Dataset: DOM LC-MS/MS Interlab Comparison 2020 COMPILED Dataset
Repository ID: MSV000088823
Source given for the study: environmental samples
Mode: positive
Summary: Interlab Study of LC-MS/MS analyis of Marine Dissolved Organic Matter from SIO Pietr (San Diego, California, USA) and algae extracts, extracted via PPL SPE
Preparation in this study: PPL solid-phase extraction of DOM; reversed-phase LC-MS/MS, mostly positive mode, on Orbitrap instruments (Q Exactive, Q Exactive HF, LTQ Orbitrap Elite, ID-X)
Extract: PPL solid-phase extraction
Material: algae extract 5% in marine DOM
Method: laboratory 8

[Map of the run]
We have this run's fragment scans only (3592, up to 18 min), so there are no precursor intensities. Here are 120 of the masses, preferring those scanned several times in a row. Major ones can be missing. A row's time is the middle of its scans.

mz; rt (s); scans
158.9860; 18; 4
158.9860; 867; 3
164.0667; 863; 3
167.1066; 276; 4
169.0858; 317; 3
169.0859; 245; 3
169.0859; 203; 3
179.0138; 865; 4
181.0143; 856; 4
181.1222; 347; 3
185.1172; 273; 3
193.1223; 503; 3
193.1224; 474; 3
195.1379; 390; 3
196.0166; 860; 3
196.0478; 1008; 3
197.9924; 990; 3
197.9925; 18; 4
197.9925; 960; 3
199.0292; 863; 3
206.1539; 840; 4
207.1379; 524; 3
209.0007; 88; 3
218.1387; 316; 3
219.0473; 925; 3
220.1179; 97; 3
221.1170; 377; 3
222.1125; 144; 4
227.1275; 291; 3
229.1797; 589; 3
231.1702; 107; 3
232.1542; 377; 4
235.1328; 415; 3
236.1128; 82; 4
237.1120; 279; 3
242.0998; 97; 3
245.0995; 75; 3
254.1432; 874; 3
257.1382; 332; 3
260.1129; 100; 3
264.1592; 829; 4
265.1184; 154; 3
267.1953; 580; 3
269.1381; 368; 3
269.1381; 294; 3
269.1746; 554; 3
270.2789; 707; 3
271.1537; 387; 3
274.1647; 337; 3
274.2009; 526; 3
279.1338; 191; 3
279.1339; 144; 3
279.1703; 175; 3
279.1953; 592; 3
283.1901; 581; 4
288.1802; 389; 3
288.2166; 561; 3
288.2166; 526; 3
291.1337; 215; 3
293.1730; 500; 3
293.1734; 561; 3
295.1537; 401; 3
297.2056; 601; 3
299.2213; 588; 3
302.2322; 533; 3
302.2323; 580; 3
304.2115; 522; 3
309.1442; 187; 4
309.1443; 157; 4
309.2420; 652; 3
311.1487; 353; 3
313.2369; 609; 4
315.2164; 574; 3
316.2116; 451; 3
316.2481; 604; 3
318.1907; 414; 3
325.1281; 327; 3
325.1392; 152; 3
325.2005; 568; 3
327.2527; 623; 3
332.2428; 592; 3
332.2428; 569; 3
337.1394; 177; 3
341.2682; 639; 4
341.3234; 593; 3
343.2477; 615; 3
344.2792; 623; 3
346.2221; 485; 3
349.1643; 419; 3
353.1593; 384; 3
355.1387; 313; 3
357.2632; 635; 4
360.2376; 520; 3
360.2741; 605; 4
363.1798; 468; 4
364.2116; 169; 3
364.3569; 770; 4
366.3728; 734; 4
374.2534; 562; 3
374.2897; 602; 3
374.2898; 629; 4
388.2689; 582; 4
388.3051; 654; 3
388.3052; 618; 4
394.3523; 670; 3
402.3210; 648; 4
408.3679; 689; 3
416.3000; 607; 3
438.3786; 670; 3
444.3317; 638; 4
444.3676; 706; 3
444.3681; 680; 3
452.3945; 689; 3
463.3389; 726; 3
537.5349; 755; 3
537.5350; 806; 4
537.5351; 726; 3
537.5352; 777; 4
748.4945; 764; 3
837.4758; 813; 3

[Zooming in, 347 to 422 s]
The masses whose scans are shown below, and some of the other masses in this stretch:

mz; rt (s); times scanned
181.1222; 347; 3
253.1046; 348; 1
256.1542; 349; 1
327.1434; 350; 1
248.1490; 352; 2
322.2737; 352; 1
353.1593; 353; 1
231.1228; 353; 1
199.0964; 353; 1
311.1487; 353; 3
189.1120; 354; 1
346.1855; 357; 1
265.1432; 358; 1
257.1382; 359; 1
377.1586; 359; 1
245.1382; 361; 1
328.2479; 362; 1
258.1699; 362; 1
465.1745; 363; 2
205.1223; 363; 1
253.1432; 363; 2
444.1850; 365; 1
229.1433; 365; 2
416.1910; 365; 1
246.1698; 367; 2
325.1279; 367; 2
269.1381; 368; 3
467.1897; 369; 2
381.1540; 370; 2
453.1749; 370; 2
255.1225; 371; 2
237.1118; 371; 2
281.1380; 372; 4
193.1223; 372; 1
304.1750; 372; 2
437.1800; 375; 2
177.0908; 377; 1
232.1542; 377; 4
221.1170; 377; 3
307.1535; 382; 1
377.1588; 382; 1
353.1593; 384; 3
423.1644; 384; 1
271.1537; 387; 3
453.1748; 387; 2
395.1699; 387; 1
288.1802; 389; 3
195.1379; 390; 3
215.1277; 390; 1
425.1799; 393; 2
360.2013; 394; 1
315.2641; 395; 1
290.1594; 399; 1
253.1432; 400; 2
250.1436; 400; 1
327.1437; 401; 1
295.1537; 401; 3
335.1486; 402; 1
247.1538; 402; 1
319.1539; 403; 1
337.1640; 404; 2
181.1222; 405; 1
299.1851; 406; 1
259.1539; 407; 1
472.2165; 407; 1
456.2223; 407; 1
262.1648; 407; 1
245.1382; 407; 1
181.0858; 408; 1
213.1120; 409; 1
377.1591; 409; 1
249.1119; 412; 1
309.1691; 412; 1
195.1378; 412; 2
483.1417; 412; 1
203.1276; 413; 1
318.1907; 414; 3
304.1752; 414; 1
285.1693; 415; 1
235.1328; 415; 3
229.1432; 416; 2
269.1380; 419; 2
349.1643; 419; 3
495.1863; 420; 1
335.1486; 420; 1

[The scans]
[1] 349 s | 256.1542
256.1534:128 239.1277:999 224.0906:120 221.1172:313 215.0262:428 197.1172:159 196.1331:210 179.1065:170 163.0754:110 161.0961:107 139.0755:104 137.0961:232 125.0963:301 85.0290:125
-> Ion formula C13H22NO4+; adduct and structure open. (p = 1.00).
Peaks:
  85.0290: C4H5O2+
  125.0963: C8H13O+
  137.0961: C9H13O+
  139.0755: C8H11O2+
  161.0961: C11H13O+
  163.0754: C10H11O2+
  179.1065: C11H15O2+
  196.1331: C11H18NO2+
  197.1172: C11H17O3+
  221.1172: C13H17O3+
  239.1277: C13H19O4+
  256.1534: C13H22NO4+ (precursor)

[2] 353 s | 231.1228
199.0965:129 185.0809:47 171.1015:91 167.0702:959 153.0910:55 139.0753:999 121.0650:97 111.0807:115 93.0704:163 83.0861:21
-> Likely formula C11H18O5 ([M+H]+, ion C11H19O5+). (p = 0.99).
Ranked candidates for C11H18O5 [M+H]+:
  dimethyl 4-oxononanedioate, COC(=O)CCCCC(=O)CCC(=O)OC: 0.18
  not listed: 0.82
Peaks:
  93.0704: C7H9+
  111.0807: C7H11O+
  121.0650: C8H9O+
  139.0753: C8H11O2+
  153.0910: C9H13O2+
  167.0702: C9H11O3+
  171.1015: C9H15O3+
  185.0809: C9H13O4+
  199.0965: C10H15O4+

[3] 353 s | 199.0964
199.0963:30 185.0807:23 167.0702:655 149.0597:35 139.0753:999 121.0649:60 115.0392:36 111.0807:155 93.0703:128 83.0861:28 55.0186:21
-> Ion formula C10H15O4+; adduct and structure open. (p = 1.00).
Peaks:
  93.0703: C7H9+
  111.0807: C7H11O+
  121.0649: C8H9O+
  139.0753: C8H11O2+
  167.0702: C9H11O3+
  199.0963: C10H15O4+ (precursor)

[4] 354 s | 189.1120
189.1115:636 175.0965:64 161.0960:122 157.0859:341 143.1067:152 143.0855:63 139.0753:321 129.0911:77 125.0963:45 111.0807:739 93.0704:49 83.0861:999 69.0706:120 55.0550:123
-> Ion formula C9H17O4+; adduct and structure open. (p = 1.00).
Peaks:
  55.0550: C4H7+
  69.0706: C5H9+
  83.0861: C6H11+
  93.0704: C7H9+
  111.0807: C7H11O+
  125.0963: C8H13O+
  129.0911: C7H13O2+
  139.0753: C8H11O2+
  143.1067: C8H15O2+
  157.0859: C8H13O3+
  175.0965: C8H15O4+
  189.1115: C9H17O4+ (precursor)

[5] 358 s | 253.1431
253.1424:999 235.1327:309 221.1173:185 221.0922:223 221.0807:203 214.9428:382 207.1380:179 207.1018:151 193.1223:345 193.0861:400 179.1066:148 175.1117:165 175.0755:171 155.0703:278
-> Likely formula C14H20O4 ([M+H]+, ion C14H21O4+). (p = 0.76).
Peaks:
  155.0703: C8H11O3+
  175.0755: C11H11O2+
  175.1117: C12H15O+
  179.1066: C11H15O2+
  193.0861: C11H13O3+
  193.1223: C12H17O2+
  207.1018: C12H15O3+
  207.1380: C13H19O2+
  221.1173: C13H17O3+
  235.1327: C14H19O3+
  253.1424: C14H21O4+ (precursor)

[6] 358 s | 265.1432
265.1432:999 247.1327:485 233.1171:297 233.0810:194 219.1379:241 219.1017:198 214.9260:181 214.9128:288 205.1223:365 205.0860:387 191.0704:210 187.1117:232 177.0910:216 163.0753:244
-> Ion formula C15H21O4+; adduct and structure open. (p = 1.00).
Peaks:
  163.0753: C10H11O2+
  177.0910: C11H13O2+
  187.1117: C13H15O+
  191.0704: C11H11O3+
  205.0860: C12H13O3+
  205.1223: C13H17O2+
  219.1017: C13H15O3+
  219.1379: C14H19O2+
  233.1171: C14H17O3+
  247.1327: C15H19O3+
  265.1432: C15H21O4+ (precursor)

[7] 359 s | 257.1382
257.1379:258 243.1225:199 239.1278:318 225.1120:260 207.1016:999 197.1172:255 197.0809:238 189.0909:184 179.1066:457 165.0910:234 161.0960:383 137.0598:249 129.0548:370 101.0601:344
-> Likely formula C13H20O5 ([M+H]+, ion C13H21O5+). (p = 0.84).
Peaks:
  101.0601: C5H9O2+
  129.0548: C6H9O3+
  137.0598: C8H9O2+
  161.0960: C11H13O+
  165.0910: C10H13O2+
  179.1066: C11H15O2+
  189.0909: C12H13O2+
  197.0809: C10H13O4+
  197.1172: C11H17O3+
  207.1016: C12H15O3+
  225.1120: C12H17O4+
  239.1278: C13H19O4+
  243.1225: C12H19O5+
  257.1379: C13H21O5+ (precursor)

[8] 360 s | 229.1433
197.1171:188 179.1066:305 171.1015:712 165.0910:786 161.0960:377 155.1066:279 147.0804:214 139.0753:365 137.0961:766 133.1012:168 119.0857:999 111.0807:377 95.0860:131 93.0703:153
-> Likely formula C12H20O4 ([M+H]+, ion C12H21O4+). (p = 0.94).
Peaks:
  93.0703: C7H9+
  95.0860: C7H11+
  111.0807: C7H11O+
  119.0857: C9H11+
  133.1012: C10H13+
  137.0961: C9H13O+
  139.0753: C8H11O2+
  147.0804: C10H11O+
  155.1066: C9H15O2+
  161.0960: C11H13O+
  165.0910: C10H13O2+
  171.1015: C9H15O3+
  179.1066: C11H15O2+
  197.1171: C11H17O3+

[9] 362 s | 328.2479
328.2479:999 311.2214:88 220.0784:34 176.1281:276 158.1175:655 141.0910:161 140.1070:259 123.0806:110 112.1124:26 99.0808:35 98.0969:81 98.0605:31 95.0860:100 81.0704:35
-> [M+H]+ of C18H33NO4; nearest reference CC(C)CC1NC(=O)CCCCCCCC(C)OC(=O)CC1O, or a close isomer.
Peaks:
  112.1124: C7H14N+
  123.0806: C8H11O+
  140.1070: C8H14NO+
  158.1175: C8H16NO2+
  176.1281: C8H18NO3+
  328.2479: C18H34NO4+ (precursor)

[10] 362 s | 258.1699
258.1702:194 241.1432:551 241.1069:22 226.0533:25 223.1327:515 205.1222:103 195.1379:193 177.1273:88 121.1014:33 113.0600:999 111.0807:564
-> Ion formula C13H24NO4+; adduct and structure open. (p = 1.00). Class: Lactones.
Peaks:
  111.0807: C7H11O+
  113.0600: C6H9O2+
  177.1273: C12H17O+
  195.1379: C12H19O2+
  205.1222: C13H17O2+
  223.1327: C13H19O3+
  241.1432: C13H21O4+
  258.1702: C13H24NO4+ (precursor)

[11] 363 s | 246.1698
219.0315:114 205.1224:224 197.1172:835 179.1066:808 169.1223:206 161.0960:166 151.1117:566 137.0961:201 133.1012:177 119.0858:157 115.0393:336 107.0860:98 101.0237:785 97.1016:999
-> Ion formula C12H24NO4+; adduct and structure open. (p = 1.00).
Peaks:
  97.1016: C7H13+
  101.0237: C4H5O3+
  107.0860: C8H11+
  115.0393: C5H7O3+
  119.0858: C9H11+
  133.1012: C10H13+
  137.0961: C9H13O+
  151.1117: C10H15O+
  161.0960: C11H13O+
  169.1223: C10H17O2+
  179.1066: C11H15O2+
  197.1172: C11H17O3+

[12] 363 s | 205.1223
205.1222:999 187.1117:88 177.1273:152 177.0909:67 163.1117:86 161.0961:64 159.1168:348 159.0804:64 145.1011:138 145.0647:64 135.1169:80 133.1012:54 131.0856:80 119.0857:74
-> Ion formula C13H17O2+; adduct and structure open. (p = 1.00).
Peaks:
  119.0857: C9H11+
  131.0856: C10H11+
  133.1012: C10H13+
  135.1169: C10H15+
  145.0647: C10H9O+
  145.1011: C11H13+
  159.0804: C11H11O+
  159.1168: C12H15+
  161.0961: C11H13O+
  163.1117: C11H15O+
  177.0909: C11H13O2+
  177.1273: C12H17O+
  187.1117: C13H15O+
  205.1222: C13H17O2+ (precursor)

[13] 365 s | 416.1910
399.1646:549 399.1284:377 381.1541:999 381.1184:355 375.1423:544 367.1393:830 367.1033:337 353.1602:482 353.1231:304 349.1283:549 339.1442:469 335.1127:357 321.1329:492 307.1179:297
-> Likely formula C19H26O9 ([M+NH4]+, ion C19H30NO9+). (p = 0.95).
Peaks:
  307.1179: C16H19O6+
  321.1329: C17H21O6+
  335.1127: C17H19O7+
  339.1442: C17H23O7+
  349.1283: C18H21O7+
  353.1231: C17H21O8+
  353.1602: C18H25O7+
  367.1393: C18H23O8+
  381.1541: C19H25O8+
  399.1646: C19H27O9+

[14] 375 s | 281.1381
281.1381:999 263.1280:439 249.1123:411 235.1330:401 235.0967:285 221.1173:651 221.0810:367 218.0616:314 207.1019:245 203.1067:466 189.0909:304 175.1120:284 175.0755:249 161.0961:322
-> Ion formula C15H21O5+; adduct and structure open. (p = 1.00).
Peaks:
  161.0961: C11H13O+
  175.0755: C11H11O2+
  175.1120: C12H15O+
  189.0909: C12H13O2+
  203.1067: C13H15O2+
  207.1019: C12H15O3+
  221.0810: C12H13O4+
  221.1173: C13H17O3+
  235.0967: C13H15O4+
  235.1330: C14H19O3+
  249.1123: C14H17O4+
  263.1280: C15H19O4+
  281.1381: C15H21O5+ (precursor)

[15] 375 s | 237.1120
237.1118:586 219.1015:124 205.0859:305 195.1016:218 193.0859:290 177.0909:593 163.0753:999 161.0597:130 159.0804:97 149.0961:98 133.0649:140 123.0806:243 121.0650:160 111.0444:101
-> Ion formula C13H17O4+; adduct and structure open. (p = 1.00).
Peaks:
  111.0444: C6H7O2+
  121.0650: C8H9O+
  123.0806: C8H11O+
  133.0649: C9H9O+
  149.0961: C10H13O+
  159.0804: C11H11O+
  161.0597: C10H9O2+
  163.0753: C10H11O2+
  177.0909: C11H13O2+
  193.0859: C11H13O3+
  195.1016: C11H15O3+
  205.0859: C12H13O3+
  219.1015: C13H15O3+
  237.1118: C13H17O4+ (precursor)

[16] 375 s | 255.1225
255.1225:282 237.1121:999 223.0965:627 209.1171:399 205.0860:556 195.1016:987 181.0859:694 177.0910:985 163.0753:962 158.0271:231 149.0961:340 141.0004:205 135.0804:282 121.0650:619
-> Likely formula C13H18O5 ([M+H]+, ion C13H19O5+). (p = 0.88).
Peaks:
  121.0650: C8H9O+
  135.0804: C9H11O+
  149.0961: C10H13O+
  163.0753: C10H11O2+
  177.0910: C11H13O2+
  181.0859: C10H13O3+
  195.1016: C11H15O3+
  205.0860: C12H13O3+
  209.1171: C12H17O3+
  223.0965: C12H15O4+
  237.1121: C13H17O4+
  255.1225: C13H19O5+ (precursor)

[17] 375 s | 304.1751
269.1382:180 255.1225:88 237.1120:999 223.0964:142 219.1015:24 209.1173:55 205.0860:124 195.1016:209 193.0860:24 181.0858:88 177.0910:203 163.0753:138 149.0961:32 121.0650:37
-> Ion formula C14H26NO6+; adduct and structure open. (p = 1.00).
Peaks:
  163.0753: C10H11O2+
  177.0910: C11H13O2+
  195.1016: C11H15O3+
  205.0860: C12H13O3+
  209.1173: C12H17O3+
  223.0964: C12H15O4+
  237.1120: C13H17O4+
  255.1225: C13H19O5+
  269.1382: C14H21O5+

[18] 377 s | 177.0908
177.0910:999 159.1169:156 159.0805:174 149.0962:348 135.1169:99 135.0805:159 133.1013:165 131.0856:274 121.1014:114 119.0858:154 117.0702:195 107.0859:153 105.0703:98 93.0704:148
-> Ion formula C11H13O2+; adduct and structure open. (p = 1.00).
Peaks:
  93.0704: C7H9+
  105.0703: C8H9+
  107.0859: C8H11+
  117.0702: C9H9+
  119.0858: C9H11+
  121.1014: C9H13+
  131.0856: C10H11+
  133.1013: C10H13+
  135.0805: C9H11O+
  149.0962: C10H13O+
  159.0805: C11H11O+
  177.0910: C11H13O2+ (precursor)

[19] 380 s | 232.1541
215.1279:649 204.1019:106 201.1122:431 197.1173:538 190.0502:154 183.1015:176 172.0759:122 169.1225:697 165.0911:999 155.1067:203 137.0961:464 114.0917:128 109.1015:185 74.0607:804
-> Ion formula C11H22NO4+; adduct and structure open. (p = 1.00).
Peaks:
  109.1015: C8H13+
  137.0961: C9H13O+
  155.1067: C9H15O2+
  165.0911: C10H13O2+
  169.1225: C10H17O2+
  183.1015: C10H15O3+
  197.1173: C11H17O3+
  201.1122: C10H17O4+
  215.1279: C11H19O4+

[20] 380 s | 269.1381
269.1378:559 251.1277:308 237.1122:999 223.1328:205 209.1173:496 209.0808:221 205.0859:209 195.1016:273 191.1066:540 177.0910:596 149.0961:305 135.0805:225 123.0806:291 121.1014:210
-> Likely formula C14H20O5 ([M+H]+, ion C14H21O5+). (p = 0.93).
Peaks:
  121.1014: C9H13+
  123.0806: C8H11O+
  135.0805: C9H11O+
  149.0961: C10H13O+
  177.0910: C11H13O2+
  191.1066: C12H15O2+
  195.1016: C11H15O3+
  205.0859: C12H13O3+
  209.0808: C11H13O4+
  209.1173: C12H17O3+
  223.1328: C13H19O3+
  237.1122: C13H17O4+
  251.1277: C14H19O4+
  269.1378: C14H21O5+ (precursor)

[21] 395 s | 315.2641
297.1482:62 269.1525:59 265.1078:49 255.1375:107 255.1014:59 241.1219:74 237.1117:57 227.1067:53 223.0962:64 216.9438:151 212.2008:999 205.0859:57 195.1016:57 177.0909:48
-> Likely formula C17H34N2O3 ([M+H]+, ion C17H35N2O3+). (p = 0.79).
Peaks:
  212.2008: C13H26NO+

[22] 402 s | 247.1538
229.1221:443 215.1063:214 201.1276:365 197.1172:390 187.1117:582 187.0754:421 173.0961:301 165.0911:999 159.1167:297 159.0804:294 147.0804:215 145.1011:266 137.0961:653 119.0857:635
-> Likely formula C12H22O5 ([M+H]+, ion C12H23O5+).

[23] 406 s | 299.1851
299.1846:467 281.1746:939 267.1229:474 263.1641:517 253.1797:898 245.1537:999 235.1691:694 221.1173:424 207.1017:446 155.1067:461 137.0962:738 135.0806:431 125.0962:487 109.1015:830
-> Ion formula C16H27O5+; adduct and structure open. (p = 0.99).
Peaks:
  109.1015: C8H13+
  125.0962: C8H13O+
  135.0806: C9H11O+
  137.0962: C9H13O+
  155.1067: C9H15O2+
  221.1173: C13H17O3+
  235.1691: C15H23O2+
  245.1537: C16H21O2+
  253.1797: C15H25O3+
  263.1641: C16H23O3+
  281.1746: C16H25O4+
  299.1846: C16H27O5+ (precursor)

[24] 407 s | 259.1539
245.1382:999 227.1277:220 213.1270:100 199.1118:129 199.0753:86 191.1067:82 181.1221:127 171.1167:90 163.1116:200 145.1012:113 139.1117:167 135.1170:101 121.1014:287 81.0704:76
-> Likely formula C13H22O5 ([M+H]+, ion C13H23O5+). (p = 0.92).
Peaks:
  81.0704: C6H9+
  121.1014: C9H13+
  135.1170: C10H15+
  139.1117: C9H15O+
  145.1012: C11H13+
  163.1116: C11H15O+
  181.1221: C11H17O2+
  191.1067: C12H15O2+
  227.1277: C12H19O4+
  245.1382: C12H21O5+

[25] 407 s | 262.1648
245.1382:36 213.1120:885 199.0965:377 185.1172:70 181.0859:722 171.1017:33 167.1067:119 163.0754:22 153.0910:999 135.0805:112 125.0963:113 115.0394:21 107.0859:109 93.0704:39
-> Ion formula C12H24NO5+; adduct and structure open. (p = 1.00).
Peaks:
  107.0859: C8H11+
  125.0963: C8H13O+
  135.0805: C9H11O+
  153.0910: C9H13O2+
  167.1067: C10H15O2+
  181.0859: C10H13O3+
  185.1172: C10H17O3+
  199.0965: C10H15O4+
  213.1120: C11H17O4+

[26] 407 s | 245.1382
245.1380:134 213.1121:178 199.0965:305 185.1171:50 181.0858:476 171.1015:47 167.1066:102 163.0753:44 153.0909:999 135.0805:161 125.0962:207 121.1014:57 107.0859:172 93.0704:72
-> Ion formula C12H21O5+; adduct and structure open. (p = 1.00).
Peaks:
  93.0704: C7H9+
  107.0859: C8H11+
  121.1014: C9H13+
  125.0962: C8H13O+
  135.0805: C9H11O+
  153.0909: C9H13O2+
  163.0753: C10H11O2+
  167.1066: C10H15O2+
  171.1015: C9H15O3+
  181.0858: C10H13O3+
  185.1171: C10H17O3+
  199.0965: C10H15O4+
  213.1121: C11H17O4+
  245.1380: C12H21O5+ (precursor)

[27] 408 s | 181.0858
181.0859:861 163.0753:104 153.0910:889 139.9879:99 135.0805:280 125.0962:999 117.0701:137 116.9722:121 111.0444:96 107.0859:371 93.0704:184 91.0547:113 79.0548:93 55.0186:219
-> Ion formula C10H13O3+; adduct and structure open. (p = 1.00).
Peaks:
  55.0186: C3H3O+
  79.0548: C6H7+
  91.0547: C7H7+
  93.0704: C7H9+
  107.0859: C8H11+
  111.0444: C6H7O2+
  117.0701: C9H9+
  125.0962: C8H13O+
  135.0805: C9H11O+
  153.0910: C9H13O2+
  163.0753: C10H11O2+
  181.0859: C10H13O3+ (precursor)

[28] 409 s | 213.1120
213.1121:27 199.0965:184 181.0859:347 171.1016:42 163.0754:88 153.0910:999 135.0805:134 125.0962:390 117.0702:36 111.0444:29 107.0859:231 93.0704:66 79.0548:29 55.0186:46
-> Ion formula C11H17O4+; adduct and structure open. Possibly formed in the source. (p = 1.00).
Peaks:
  55.0186: C3H3O+
  93.0704: C7H9+
  107.0859: C8H11+
  125.0962: C8H13O+
  135.0805: C9H11O+
  153.0910: C9H13O2+
  163.0754: C10H11O2+
  171.1016: C9H15O3+
  181.0859: C10H13O3+
  199.0965: C10H15O4+
  213.1121: C11H17O4+ (precursor)

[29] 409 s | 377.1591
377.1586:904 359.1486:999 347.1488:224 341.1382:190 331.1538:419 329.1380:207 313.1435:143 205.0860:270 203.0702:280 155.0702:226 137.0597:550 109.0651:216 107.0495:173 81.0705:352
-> Ion formula C20H25O7+; adduct and structure open. (p = 1.00).
Peaks:
  81.0705: C6H9+
  107.0495: C7H7O+
  109.0651: C7H9O+
  137.0597: C8H9O2+
  155.0702: C8H11O3+
  203.0702: C12H11O3+
  205.0860: C12H13O3+
  313.1435: C19H21O4+
  329.1380: C19H21O5+
  331.1538: C19H23O5+
  341.1382: C20H21O5+
  347.1488: C19H23O6+
  359.1486: C20H23O6+
  377.1586: C20H25O7+ (precursor)

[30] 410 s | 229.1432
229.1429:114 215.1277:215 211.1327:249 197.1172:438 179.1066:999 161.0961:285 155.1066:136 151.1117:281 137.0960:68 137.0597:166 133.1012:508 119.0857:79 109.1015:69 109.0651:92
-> Likely formula C12H20O4 ([M+H]+, ion C12H21O4+). (p = 0.94).
Peaks:
  109.0651: C7H9O+
  109.1015: C8H13+
  119.0857: C9H11+
  133.1012: C10H13+
  137.0960: C9H13O+
  151.1117: C10H15O+
  155.1066: C9H15O2+
  161.0961: C11H13O+
  179.1066: C11H15O2+
  197.1172: C11H17O3+
  211.1327: C12H19O3+
  215.1277: C11H19O4+
  229.1429: C12H21O4+ (precursor)

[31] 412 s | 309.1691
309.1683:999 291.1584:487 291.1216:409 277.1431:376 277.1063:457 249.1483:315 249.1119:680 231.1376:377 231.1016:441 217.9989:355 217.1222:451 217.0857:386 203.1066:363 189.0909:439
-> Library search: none. Formula: undetermined. Losses from the precursor: H2O to 291.1584, CH4O to 277.1431, C2H4O2 to 249.1483.

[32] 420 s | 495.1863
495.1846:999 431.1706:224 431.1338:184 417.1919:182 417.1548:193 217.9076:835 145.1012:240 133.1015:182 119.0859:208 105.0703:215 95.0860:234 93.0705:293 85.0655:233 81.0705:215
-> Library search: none. Formula: undetermined. Losses from the precursor: CH2O2 + H2O to 431.1706. By mass alone: 145.1012 C11H13+, 133.1015 C10H13+, 119.0859 C9H11+, 105.0703 C8H9+, 95.0860 C7H11+, 93.0705 C7H9+, 81.0705 C6H9+.

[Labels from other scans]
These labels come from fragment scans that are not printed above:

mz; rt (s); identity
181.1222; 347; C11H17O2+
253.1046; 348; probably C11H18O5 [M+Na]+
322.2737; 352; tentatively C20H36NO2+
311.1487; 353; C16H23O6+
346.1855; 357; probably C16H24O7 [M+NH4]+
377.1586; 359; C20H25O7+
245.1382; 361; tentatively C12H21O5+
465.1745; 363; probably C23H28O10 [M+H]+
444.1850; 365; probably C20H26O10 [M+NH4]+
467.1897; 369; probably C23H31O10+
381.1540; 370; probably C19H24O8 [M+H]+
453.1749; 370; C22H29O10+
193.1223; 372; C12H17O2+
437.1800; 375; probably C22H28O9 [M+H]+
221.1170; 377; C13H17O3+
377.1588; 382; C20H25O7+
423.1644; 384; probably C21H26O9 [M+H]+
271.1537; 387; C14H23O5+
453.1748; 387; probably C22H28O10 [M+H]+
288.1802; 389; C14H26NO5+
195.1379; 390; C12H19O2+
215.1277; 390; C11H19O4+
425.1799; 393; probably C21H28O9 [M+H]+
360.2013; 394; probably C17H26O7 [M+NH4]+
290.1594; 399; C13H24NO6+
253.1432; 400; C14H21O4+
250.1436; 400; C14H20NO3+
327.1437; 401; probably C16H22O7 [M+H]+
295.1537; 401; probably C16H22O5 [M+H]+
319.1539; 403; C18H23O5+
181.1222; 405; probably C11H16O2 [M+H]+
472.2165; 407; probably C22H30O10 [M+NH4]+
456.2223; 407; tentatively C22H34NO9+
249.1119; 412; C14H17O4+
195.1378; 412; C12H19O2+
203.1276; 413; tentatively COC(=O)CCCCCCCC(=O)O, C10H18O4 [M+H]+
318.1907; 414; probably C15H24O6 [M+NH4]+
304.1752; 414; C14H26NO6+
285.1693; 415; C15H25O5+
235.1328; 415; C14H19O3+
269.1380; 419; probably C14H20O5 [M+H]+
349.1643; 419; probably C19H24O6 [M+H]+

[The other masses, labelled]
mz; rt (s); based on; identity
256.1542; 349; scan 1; C13H22NO4+
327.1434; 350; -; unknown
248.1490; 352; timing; probably [M+NH4]+ of the molecule that gives 231.1228 (C11H18O5)
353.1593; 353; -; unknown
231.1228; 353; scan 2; probably C11H18O5 [M+H]+
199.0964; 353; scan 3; C10H15O4+
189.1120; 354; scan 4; C9H17O4+
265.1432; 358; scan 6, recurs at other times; C15H21O4+ (perhaps background, or a peak's tail)
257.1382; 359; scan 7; probably C13H20O5 [M+H]+
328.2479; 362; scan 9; tentatively CC(C)CC1NC(=O)CCCCCCCC(C)OC(=O)CC1O or an isomer, C18H33NO4 [M+H]+
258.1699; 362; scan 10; C13H24NO4+
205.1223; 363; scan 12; C13H17O2+
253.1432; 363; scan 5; probably C14H20O4 [M+H]+
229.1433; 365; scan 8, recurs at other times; probably C12H20O4 [M+H]+ (perhaps background, or a peak's tail)
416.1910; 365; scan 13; probably C19H26O9 [M+NH4]+
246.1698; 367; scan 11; C12H24NO4+
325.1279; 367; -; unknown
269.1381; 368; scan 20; probably C14H20O5 [M+H]+
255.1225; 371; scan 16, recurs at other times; probably C13H18O5 [M+H]+ (perhaps background, or a peak's tail)
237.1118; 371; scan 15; C13H17O4+
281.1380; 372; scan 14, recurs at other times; C15H21O5+ (perhaps background, or a peak's tail)
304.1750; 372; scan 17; C14H26NO6+
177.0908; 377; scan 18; C11H13O2+
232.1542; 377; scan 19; C11H22NO4+
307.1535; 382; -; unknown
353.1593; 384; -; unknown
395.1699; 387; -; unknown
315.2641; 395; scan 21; probably C17H34N2O3 [M+H]+
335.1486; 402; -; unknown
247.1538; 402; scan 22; probably C12H22O5 [M+H]+
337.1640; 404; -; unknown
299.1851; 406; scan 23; C16H27O5+
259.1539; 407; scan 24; probably C13H22O5 [M+H]+
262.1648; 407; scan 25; C12H24NO5+
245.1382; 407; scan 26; C12H21O5+
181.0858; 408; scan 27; C10H13O3+
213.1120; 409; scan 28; C11H17O4+
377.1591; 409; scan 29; C20H25O7+
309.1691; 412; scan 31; unknown
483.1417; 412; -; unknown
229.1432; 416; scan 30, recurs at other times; probably C12H20O4 [M+H]+ (perhaps background, or a peak's tail)
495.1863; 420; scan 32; unknown
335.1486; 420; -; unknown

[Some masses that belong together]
- At 353 s, 2 masses probably come from one molecule, C11H18O5: 231.1228 [M+H]+ and 248.1490 [M+NH4]+.